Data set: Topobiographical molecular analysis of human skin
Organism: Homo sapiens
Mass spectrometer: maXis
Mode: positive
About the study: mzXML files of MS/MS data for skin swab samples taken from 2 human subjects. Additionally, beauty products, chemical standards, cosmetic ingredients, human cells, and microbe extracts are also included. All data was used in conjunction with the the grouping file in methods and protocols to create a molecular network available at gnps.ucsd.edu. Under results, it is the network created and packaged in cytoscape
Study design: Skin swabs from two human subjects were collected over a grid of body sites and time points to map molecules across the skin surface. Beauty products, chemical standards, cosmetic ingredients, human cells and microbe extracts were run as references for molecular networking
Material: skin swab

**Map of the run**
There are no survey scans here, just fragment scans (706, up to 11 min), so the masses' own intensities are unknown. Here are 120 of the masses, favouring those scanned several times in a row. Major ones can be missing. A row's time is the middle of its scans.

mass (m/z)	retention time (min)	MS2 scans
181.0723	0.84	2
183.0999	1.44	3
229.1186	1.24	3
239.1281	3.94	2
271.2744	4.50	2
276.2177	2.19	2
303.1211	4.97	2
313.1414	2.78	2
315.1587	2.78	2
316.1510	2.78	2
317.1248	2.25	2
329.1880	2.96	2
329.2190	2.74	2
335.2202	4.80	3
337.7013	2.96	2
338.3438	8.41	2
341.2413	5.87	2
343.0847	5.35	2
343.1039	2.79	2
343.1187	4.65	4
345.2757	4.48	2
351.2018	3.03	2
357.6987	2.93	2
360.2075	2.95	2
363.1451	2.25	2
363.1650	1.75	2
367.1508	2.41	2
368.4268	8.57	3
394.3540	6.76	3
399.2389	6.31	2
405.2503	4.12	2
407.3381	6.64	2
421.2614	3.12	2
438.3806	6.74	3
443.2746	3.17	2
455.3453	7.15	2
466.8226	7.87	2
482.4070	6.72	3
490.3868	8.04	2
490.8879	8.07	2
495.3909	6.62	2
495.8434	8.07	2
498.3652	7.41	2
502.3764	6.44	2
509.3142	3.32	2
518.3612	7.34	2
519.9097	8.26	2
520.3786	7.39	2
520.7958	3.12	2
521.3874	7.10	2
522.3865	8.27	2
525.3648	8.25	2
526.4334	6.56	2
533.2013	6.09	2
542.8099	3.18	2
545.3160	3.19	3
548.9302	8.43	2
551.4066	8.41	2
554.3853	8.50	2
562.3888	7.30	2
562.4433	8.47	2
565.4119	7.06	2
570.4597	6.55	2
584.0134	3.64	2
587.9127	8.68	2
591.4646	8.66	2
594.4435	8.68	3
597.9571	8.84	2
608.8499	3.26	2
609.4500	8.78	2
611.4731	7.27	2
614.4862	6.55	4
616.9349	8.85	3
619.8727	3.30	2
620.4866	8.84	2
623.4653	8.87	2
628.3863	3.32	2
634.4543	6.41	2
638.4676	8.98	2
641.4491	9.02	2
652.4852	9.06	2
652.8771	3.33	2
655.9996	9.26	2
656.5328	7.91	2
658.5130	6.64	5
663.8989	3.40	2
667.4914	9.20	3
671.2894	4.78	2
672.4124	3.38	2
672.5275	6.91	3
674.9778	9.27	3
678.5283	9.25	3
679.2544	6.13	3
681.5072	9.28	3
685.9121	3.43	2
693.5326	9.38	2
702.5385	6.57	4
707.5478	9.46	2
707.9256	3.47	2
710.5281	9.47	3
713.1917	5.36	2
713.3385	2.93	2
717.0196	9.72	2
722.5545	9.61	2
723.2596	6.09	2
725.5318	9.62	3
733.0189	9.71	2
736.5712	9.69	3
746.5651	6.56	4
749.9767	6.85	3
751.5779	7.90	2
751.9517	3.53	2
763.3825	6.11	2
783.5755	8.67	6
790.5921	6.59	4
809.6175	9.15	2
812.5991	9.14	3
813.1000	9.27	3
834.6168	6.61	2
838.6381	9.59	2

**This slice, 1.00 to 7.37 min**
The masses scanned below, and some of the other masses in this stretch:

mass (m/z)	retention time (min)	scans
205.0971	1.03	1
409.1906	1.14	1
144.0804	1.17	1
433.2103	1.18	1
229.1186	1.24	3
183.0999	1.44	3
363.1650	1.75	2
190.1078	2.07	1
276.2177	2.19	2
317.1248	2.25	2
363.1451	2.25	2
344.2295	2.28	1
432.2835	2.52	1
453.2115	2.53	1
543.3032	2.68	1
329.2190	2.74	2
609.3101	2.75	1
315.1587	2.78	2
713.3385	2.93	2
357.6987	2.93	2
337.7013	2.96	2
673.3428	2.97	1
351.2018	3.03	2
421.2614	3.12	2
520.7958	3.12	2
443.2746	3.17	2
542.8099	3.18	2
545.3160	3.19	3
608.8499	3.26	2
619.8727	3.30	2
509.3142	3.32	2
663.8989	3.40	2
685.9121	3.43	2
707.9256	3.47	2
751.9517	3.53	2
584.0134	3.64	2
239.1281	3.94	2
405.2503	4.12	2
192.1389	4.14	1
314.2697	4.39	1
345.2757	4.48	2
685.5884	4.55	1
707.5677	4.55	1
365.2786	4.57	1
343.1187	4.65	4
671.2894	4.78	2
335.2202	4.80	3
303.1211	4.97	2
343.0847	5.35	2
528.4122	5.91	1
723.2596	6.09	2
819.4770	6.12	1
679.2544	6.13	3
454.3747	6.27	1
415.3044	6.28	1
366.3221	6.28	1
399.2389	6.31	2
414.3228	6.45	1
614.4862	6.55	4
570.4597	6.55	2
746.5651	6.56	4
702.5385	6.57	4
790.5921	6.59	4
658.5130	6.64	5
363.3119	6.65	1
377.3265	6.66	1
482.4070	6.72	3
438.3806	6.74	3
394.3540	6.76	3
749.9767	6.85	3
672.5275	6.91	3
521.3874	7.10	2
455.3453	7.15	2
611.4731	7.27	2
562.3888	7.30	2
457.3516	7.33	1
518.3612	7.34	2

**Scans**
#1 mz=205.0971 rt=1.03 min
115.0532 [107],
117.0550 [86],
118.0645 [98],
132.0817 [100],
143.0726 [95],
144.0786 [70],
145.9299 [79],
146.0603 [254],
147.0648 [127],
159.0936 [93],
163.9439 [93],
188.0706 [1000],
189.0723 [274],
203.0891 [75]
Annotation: The ion is C11H13N2O2+.
Fragment ions:
115.0532: C9H7+ (loss of C2H6N2O2)
118.0645: C8H8N+ (loss of C3H5NO2)
132.0817: C9H10N+ (loss of C2H3NO2)
144.0786: C10H10N+ (loss of CH3NO2)
146.0603: C9H8NO+ (loss of C2H5NO)
188.0706: C11H10NO2+ (loss of NH3)
Possible structures for C11H12N2O2 [M+H]+ (probability):
Tryptophan, NC(Cc1c[nH]c2ccccc12)C(=O)O 0.26
not listed 0.74

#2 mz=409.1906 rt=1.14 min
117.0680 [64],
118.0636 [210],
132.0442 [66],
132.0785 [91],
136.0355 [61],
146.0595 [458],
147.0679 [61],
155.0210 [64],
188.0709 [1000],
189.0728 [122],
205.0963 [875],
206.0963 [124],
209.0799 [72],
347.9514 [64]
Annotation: The ion is C22H25N4O4+. Likely class: Indoles and derivatives.
Fragment ions:
117.0680: C9H9+
118.0636: C8H8N+
132.0442: C8H6NO+
132.0785: C9H10N+
146.0595: C9H8NO+
188.0709: C11H10NO2+
205.0963: C11H13N2O2+
206.0963: C15H12N+

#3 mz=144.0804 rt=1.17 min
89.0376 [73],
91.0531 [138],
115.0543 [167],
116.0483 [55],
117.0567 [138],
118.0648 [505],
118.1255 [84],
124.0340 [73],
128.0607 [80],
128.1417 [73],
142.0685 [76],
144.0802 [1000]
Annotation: The ion is C10H10N+.
Fragment ions:
89.0376: C7H5+ (loss of C3H5N)
91.0531: C7H7+ (loss of C3H3N)
115.0543: C9H7+ (loss of CH3N)
116.0483: C8H6N+ (loss of C2H4)
118.0648: C8H8N+ (loss of C2H2)
144.0802: C10H10N+ (precursor)

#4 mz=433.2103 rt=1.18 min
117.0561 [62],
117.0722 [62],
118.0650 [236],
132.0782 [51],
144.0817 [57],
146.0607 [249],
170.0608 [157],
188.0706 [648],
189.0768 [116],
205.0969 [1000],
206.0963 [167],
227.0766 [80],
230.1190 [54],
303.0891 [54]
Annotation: C21H29N4O6+; most likely C21H28N4O6 as [M+H]+. No structure assigned.
Fragment ions:
118.0650: C8H8N+
132.0782: C9H10N+
144.0817: C10H10N+
146.0607: C9H8NO+
170.0608: C11H8NO+
188.0706: C11H10NO2+
205.0969: C11H13N2O2+
206.0963: C15H12N+
227.0766: C8H11N4O4+
230.1190: C14H16NO2+

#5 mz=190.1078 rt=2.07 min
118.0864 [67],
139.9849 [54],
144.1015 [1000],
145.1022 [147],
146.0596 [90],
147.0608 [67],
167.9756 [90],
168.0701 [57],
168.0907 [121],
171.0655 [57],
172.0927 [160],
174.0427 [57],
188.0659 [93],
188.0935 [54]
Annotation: The ion is C8H16NO4+. Likely class: Carboxylic acids and derivatives.
Fragment ions:
118.0864: C5H12NO2+ (loss of C3H4O2)
144.1015: C7H14NO2+ (loss of CH2O2)

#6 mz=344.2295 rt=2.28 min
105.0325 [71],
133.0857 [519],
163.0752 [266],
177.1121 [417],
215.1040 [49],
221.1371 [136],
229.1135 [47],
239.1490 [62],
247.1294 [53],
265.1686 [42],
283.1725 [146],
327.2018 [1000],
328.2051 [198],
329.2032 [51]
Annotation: [M+NH4]+ of C14H30O8: heptaethylene glycol, OCCOCCOCCOCCOCCOCCOCCO. Likely class: Organooxygen compounds.
Fragment ions:
105.0325: C7H5O+
133.0857: C6H13O3+ (*CCOCCOCCO)
163.0752: C10H11O2+
177.1121: C8H17O4+ (*CCOCCOCCOCCO)
239.1490: C10H23O6+ (*OCCOCCOCCOCCOCCO)
283.1725: C12H27O7+ (*OCCOCCOCCOCCOCCOCCO)
327.2018: C14H31O8+ (loss of NH3)
Possible structures for C14H30O8 [M+NH4]+ (probability):
heptaethylene glycol, OCCOCCOCCOCCOCCOCCOCCO 0.90
not listed 0.10

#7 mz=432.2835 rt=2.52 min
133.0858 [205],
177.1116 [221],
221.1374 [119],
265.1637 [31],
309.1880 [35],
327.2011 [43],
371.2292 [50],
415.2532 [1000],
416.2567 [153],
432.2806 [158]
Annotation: [M+NH4]+ of C18H38O10, probably Nonaethylene glycol, OCCOCCOCCOCCOCCOCCOCCOCCOCCO. Likely class: Organooxygen compounds.
Fragment ions:
133.0858: C6H13O3+ (*CCOCCOCCO)
177.1116: C8H17O4+ (*CCOCCOCCOCCO)
221.1374: C10H21O5+ (*CCOCCOCCOCCOCCO)
327.2011: C14H31O8+ (*OCCOCCOCCOCCOCCOCCOCCO)
371.2292: C16H35O9+ (*OCCOCCOCCOCCOCCOCCOCCOCCO)
415.2532: C18H39O10+ (loss of NH3)
432.2806: C18H42NO10+ (precursor)
Possible structures for C18H38O10 [M+NH4]+ (probability):
Nonaethylene glycol, OCCOCCOCCOCCOCCOCCOCCOCCOCCO 0.86
not listed 0.14

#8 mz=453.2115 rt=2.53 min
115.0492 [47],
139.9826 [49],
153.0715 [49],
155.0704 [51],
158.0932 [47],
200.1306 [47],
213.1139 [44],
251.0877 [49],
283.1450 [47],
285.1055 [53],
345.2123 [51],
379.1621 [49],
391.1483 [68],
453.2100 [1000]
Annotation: Appears at about the same time as scan 7, and the two masses fit one molecule, C18H38O10, as [M+NH4]+ there and [M+K]+ here. That would make the ion C18H38KO10+.

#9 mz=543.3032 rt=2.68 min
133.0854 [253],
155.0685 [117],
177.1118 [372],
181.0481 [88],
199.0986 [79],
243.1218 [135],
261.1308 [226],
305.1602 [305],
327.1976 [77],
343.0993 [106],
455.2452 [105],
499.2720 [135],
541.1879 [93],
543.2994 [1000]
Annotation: Best ion formula, uncertain: C24H47O13+.
Fragment ions:
133.0854: C6H13O3+
155.0685: C8H11O3+
177.1118: C8H17O4+
181.0481: C9H9O4+
243.1218: C12H19O5+
261.1308: C12H21O6+
305.1602: C14H25O7+
327.1976: C14H31O8+
455.2452: C20H39O11+ (loss of C4H8O2)
499.2720: C22H43O12+ (loss of C2H4O)
543.2994: C24H47O13+ (precursor)
Possible structures for C24H46O13 [M+H]+ (probability):
O=C(O)CCCCC(=O)OCCOCCOCCOCCOCCOCCOCCOCCOCCO 0.12
O=C(CCCCC(=O)OCCOCCOCCOCCOCCO)OCCOCCOCCOCCO (in silico) 0.07
not listed 0.81

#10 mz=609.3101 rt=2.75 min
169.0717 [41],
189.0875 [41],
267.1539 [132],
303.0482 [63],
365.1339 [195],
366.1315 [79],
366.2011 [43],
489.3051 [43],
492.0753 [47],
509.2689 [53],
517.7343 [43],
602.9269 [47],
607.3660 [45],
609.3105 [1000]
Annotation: Best ion formula, uncertain: C26H50NaO14+. This ion alone may not settle the call.

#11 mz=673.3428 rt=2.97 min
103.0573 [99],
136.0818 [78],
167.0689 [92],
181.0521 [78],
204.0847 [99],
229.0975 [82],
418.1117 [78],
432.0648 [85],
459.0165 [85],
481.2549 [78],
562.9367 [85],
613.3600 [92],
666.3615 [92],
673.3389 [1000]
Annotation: Best ion formula, uncertain: C28H58KO15+. This ion alone may not settle the call.

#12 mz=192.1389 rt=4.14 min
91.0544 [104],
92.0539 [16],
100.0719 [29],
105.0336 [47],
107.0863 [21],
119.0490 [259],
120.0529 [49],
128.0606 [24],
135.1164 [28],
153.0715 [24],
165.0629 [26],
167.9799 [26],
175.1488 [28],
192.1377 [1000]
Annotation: The ion is C12H18NO+. Likely class: Benzene and substituted derivatives.
Fragment ions:
91.0544: C7H7+
105.0336: C7H5O+ (loss of C5H13N)
107.0863: C8H11+ (loss of C4H7NO)
119.0490: C8H7O+ (loss of C4H11N)
135.1164: C10H15+ (loss of C2H3NO)
192.1377: C12H18NO+ (precursor)

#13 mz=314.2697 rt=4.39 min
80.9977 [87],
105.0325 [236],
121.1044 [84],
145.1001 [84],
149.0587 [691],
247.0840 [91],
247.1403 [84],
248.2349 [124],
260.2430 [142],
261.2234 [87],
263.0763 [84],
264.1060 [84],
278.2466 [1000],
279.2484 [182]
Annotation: The ion is C18H36NO3+.
Fragment ions:
80.9977: C4HO2+
105.0325: C7H5O+
145.1001: C11H13+
248.2349: C17H30N+
278.2466: C18H32NO+ (loss of 2 H2O)

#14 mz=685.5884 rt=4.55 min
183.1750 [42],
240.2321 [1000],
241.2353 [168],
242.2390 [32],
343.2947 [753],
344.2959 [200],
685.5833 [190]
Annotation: The ion is C38H77N4O6+.
Fragment ions:
183.1750: C12H23O+
240.2321: C15H30NO+
685.5833: C38H77N4O6+ (precursor)

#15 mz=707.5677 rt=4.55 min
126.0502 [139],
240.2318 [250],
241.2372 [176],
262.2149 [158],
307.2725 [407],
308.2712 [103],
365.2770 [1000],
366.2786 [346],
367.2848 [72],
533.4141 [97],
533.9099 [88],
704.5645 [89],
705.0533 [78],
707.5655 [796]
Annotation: The ion is C38H76N4NaO6+. Likely class: Carboxylic acids and derivatives.
Fragment ions:
240.2318: C15H30NO+
241.2372: C13H29N4+
308.2712: C18H34N3O+
533.4141: C31H58NaO5+

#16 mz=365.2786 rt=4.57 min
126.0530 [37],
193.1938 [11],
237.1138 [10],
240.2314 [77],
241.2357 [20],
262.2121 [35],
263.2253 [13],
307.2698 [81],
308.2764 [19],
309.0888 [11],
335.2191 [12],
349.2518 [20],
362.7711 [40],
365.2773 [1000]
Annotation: [M+Na]+ of C19H38N2O3; a weak lead is Lauramidopropyl betaine, CCCCCCCCCCCC(=O)NCCC[N+](C)(C)CC(=O)[O-] or something close to it.
Fragment ions:
240.2314: C15H30NO+
365.2773: C19H38N2NaO3+ (precursor)

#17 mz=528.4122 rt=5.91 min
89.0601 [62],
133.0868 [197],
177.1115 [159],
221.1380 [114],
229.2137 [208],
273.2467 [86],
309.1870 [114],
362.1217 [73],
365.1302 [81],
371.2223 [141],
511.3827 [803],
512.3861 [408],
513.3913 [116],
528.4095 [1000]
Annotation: C26H58NO9+; most likely C26H54O9 as [M+NH4]+. No structure assigned. Likely class: Organooxygen compounds.
Fragment ions:
89.0601: C4H9O2+
133.0868: C6H13O3+
177.1115: C8H17O4+
221.1380: C10H21O5+
229.2137: C14H29O2+
371.2223: C16H35O9+
511.3827: C26H55O9+ (loss of NH3)
528.4095: C26H58NO9+ (precursor)
Possible structures for C26H54O9 [M+NH4]+ (probability):
CCCCCCCCCCOCCOCCOCCOCCOCCOCCOCCOCCO 0.48
CC(C)CCCCCCCOCCOCCOCCOCCOCCOCCOCCOCCO 0.05
CCCCCC(CCC)COCCOCCOCCOCCOCCOCCOCCOCCO 0.04
not listed 0.43

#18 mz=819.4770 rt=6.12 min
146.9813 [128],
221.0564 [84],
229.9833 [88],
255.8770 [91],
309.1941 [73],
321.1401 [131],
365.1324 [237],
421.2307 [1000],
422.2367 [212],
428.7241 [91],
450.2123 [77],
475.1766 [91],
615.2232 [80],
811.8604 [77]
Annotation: [2M+Na]+ of C18H39O7P; best candidate, uncertain: Tri(butoxyethyl)phosphate, CCCCOCCOP(=O)(OCCOCCCC)OCCOCCCC. This ion alone may not settle the call.
Fragment ions:
475.1766: C16H38NaO10P2+

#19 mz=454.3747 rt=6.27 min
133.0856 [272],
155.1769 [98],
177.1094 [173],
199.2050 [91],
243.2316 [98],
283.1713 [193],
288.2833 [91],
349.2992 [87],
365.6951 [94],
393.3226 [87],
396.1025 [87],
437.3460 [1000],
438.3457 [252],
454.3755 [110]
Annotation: C23H52NO7+; most likely C23H48O7 as [M+NH4]+. No structure assigned. Likely class: Organooxygen compounds.
Fragment ions:
133.0856: C6H13O3+
155.1769: C11H23+
177.1094: C8H17O4+
199.2050: C13H27O+
243.2316: C15H31O2+
283.1713: C12H27O7+
393.3226: C21H45O6+ (loss of C2H7NO)
437.3460: C23H49O7+ (loss of NH3)
454.3755: C23H52NO7+ (precursor)
Possible structures for C23H48O7 [M+NH4]+ (probability):
CCCCCCCCCCCOCCOCCOCCOCCOCCOCCO 0.50
not listed 0.50

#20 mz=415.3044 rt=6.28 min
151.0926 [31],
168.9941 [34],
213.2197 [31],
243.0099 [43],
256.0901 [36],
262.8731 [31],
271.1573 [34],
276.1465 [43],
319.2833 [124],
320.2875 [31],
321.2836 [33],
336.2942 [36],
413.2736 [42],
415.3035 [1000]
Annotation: The ion is C21H44NaO6+. This ion alone may not settle the call.

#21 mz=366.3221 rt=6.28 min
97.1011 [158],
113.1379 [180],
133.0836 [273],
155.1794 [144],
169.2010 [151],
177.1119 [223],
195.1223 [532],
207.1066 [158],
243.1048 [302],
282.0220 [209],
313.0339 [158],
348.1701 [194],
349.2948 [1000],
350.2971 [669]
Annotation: The ion is C19H44NO5+. A better scan would help confirm this.

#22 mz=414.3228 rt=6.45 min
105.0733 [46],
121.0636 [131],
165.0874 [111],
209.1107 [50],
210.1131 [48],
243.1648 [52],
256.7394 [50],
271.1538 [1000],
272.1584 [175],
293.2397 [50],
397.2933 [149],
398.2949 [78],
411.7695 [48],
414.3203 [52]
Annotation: C23H44NO5+; most likely C23H40O5 as [M+NH4]+. No structure assigned.
Fragment ions:
121.0636: C8H9O+
210.1131: C11H16NO3+
271.1538: C14H23O5+
397.2933: C23H41O5+ (loss of NH3)
414.3203: C23H44NO5+ (precursor)
Possible structures for C23H40O5 [M+NH4]+ (probability):
CCCCCCC(C)(C)c1ccc(OCCOCCOCCOCCO)cc1 0.41
not listed 0.59

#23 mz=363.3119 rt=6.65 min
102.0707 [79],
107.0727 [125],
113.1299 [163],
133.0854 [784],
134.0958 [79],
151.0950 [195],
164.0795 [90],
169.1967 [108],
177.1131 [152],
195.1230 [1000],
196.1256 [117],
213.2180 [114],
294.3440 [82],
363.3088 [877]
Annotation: The ion is C20H43O5+. Likely class: Organooxygen compounds. Possibly formed in the source.
Fragment ions:
151.0950: C6H15O4+
195.1230: C8H19O5+
213.2180: C14H29O+
363.3088: C20H43O5+ (precursor)

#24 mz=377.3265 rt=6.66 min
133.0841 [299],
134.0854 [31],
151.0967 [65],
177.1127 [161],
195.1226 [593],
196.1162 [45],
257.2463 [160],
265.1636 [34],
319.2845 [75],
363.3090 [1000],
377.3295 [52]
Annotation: C21H45O5+; most likely C21H44O5 as [M+H]+. No structure assigned. Likely class: Organooxygen compounds.
Fragment ions:
151.0967: C6H15O4+
195.1226: C8H19O5+
257.2463: C16H33O2+
319.2845: C18H39O4+ (loss of C3H6O)
363.3090: C20H43O5+ (loss of CH2)

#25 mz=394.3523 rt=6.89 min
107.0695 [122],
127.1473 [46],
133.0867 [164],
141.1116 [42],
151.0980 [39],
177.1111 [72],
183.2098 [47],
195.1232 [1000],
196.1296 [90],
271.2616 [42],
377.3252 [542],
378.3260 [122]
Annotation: C21H48NO5+; most likely C21H44O5 as [M+NH4]+. No structure assigned. Likely class: Organooxygen compounds.
Fragment ions:
107.0695: C4H11O3+
127.1473: C9H19+
183.2098: C13H27+
195.1232: C8H19O5+
377.3252: C21H45O5+ (loss of NH3)
Possible structures for C21H44O5 [M+NH4]+ (probability):
2-[2-[2-(2-tridecoxyethoxy)ethoxy]ethoxy]ethanol, CCCCCCCCCCCCCOCCOCCOCCOCCO 0.25
2-[2-[2-[2-(11-methyldodecoxy)ethoxy]ethoxy]ethoxy]ethanol, CC(C)CCCCCCCCCCOCCOCCOCCOCCO 0.03
not listed 0.72

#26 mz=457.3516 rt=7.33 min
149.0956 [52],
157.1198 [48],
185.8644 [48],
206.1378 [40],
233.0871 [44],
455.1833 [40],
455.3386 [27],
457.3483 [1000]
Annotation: Best ion formula, uncertain: C24H50NaO6+. This ion alone may not settle the call.

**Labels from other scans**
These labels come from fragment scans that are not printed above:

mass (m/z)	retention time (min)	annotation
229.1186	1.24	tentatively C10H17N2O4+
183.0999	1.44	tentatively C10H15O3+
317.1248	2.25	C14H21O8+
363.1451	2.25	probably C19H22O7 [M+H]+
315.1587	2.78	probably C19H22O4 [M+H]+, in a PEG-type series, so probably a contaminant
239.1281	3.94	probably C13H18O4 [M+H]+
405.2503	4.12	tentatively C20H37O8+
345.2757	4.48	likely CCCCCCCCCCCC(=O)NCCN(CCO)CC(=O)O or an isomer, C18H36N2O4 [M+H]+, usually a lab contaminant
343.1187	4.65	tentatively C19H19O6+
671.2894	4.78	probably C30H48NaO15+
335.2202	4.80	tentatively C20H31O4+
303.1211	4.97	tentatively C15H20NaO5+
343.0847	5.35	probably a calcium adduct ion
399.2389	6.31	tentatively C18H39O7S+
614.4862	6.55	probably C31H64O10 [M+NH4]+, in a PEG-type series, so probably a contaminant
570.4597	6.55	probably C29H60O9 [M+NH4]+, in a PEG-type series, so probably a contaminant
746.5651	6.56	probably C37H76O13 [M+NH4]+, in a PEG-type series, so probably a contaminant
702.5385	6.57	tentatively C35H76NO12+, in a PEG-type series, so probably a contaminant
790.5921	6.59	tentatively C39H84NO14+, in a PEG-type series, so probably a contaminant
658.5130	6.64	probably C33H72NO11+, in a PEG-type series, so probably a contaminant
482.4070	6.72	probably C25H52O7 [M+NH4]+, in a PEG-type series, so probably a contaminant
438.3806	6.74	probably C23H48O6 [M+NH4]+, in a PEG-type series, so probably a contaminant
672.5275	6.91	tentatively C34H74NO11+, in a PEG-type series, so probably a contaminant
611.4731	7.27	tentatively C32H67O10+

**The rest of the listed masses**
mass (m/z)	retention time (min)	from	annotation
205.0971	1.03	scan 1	C11H13N2O2+
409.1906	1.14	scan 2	C22H25N4O4+
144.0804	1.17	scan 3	C10H10N+
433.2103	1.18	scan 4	probably C21H28N4O6 [M+H]+
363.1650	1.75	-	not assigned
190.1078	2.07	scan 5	C8H16NO4+
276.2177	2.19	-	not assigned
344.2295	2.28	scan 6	heptaethylene glycol, C14H30O8 [M+NH4]+, usually a lab contaminant
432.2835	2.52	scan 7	likely Nonaethylene glycol, C18H38O10 [M+NH4]+, usually a lab contaminant
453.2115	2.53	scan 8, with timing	probably [M+K]+ of the molecule that gives 432.2835 (likely Nonaethylene glycol), usually a lab contaminant
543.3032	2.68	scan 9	tentatively C24H47O13+
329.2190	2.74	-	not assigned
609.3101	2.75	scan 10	tentatively C26H50NaO14+
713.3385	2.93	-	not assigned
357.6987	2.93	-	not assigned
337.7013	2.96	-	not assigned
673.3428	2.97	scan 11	tentatively C28H58KO15+
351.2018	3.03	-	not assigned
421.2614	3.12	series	likely a PEG-type polymer or detergent, one of a series 44.026 Da apart in neutral mass
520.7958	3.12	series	likely a PEG-type polymer or detergent, one of a series 44.026 Da apart in neutral mass
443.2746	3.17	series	likely a PEG-type polymer or detergent, one of a series 44.026 Da apart in neutral mass
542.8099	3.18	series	likely a PEG-type polymer or detergent, one of a series 44.026 Da apart in neutral mass
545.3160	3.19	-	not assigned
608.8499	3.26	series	likely a PEG-type polymer or detergent, one of a series 44.026 Da apart in neutral mass
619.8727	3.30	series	likely a PEG-type polymer or detergent, one of a series 44.026 Da apart in neutral mass
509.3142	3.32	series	likely a PEG-type polymer or detergent, one of a series 44.026 Da apart in neutral mass
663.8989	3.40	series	likely a PEG-type polymer or detergent, one of a series 44.026 Da apart in neutral mass
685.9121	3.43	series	likely a PEG-type polymer or detergent, one of a series 44.026 Da apart in neutral mass
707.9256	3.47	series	likely a PEG-type polymer or detergent, one of a series 44.026 Da apart in neutral mass
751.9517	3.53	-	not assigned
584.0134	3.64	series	likely a PEG-type polymer or detergent, one of a series 44.026 Da apart in neutral mass
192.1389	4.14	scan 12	C12H18NO+
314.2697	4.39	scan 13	C18H36NO3+
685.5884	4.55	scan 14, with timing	probably [2M+H]+ of the molecule that gives 365.2786 (tentatively Lauramidopropyl betaine or an isomer), usually a lab contaminant
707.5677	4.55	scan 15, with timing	probably [2M+Na]+ of the molecule that gives 365.2786 (tentatively Lauramidopropyl betaine or an isomer), usually a lab contaminant
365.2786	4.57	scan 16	tentatively Lauramidopropyl betaine or an isomer, C19H38N2O3 [M+Na]+, usually a lab contaminant
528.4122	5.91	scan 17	probably C26H54O9 [M+NH4]+
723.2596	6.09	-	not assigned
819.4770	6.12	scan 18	tentatively Tri(butoxyethyl)phosphate, C18H39O7P [2M+Na]+, usually a lab contaminant
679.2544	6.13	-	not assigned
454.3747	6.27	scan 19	probably C23H48O7 [M+NH4]+
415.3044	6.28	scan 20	probably C21H44NaO6+
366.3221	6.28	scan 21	probably C19H44NO5+
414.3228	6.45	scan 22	probably C23H40O5 [M+NH4]+
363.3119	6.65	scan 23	C20H43O5+
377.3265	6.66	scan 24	probably C21H44O5 [M+H]+
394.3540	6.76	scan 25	probably C21H44O5 [M+NH4]+, in a PEG-type series, so probably a contaminant
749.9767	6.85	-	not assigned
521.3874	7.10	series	likely a PEG-type polymer or detergent, one of a series 44.026 Da apart in neutral mass
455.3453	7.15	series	likely a PEG-type polymer or detergent, one of a series 44.026 Da apart in neutral mass
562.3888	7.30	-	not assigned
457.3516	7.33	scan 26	tentatively C24H50NaO6+
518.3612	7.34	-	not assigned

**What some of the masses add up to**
- At 2.52 min, 2 masses probably come from one molecule, likely Nonaethylene glycol (C18H38O10), usually a lab contaminant: 432.2835 [M+NH4]+ and 453.2115 [M+K]+.
- At 4.57 min, 3 masses probably come from one molecule, tentatively Lauramidopropyl betaine or an isomer (C19H38N2O3), usually a lab contaminant: 365.2786 [M+Na]+, 685.5884 [2M+H]+ and 707.5677 [2M+Na]+.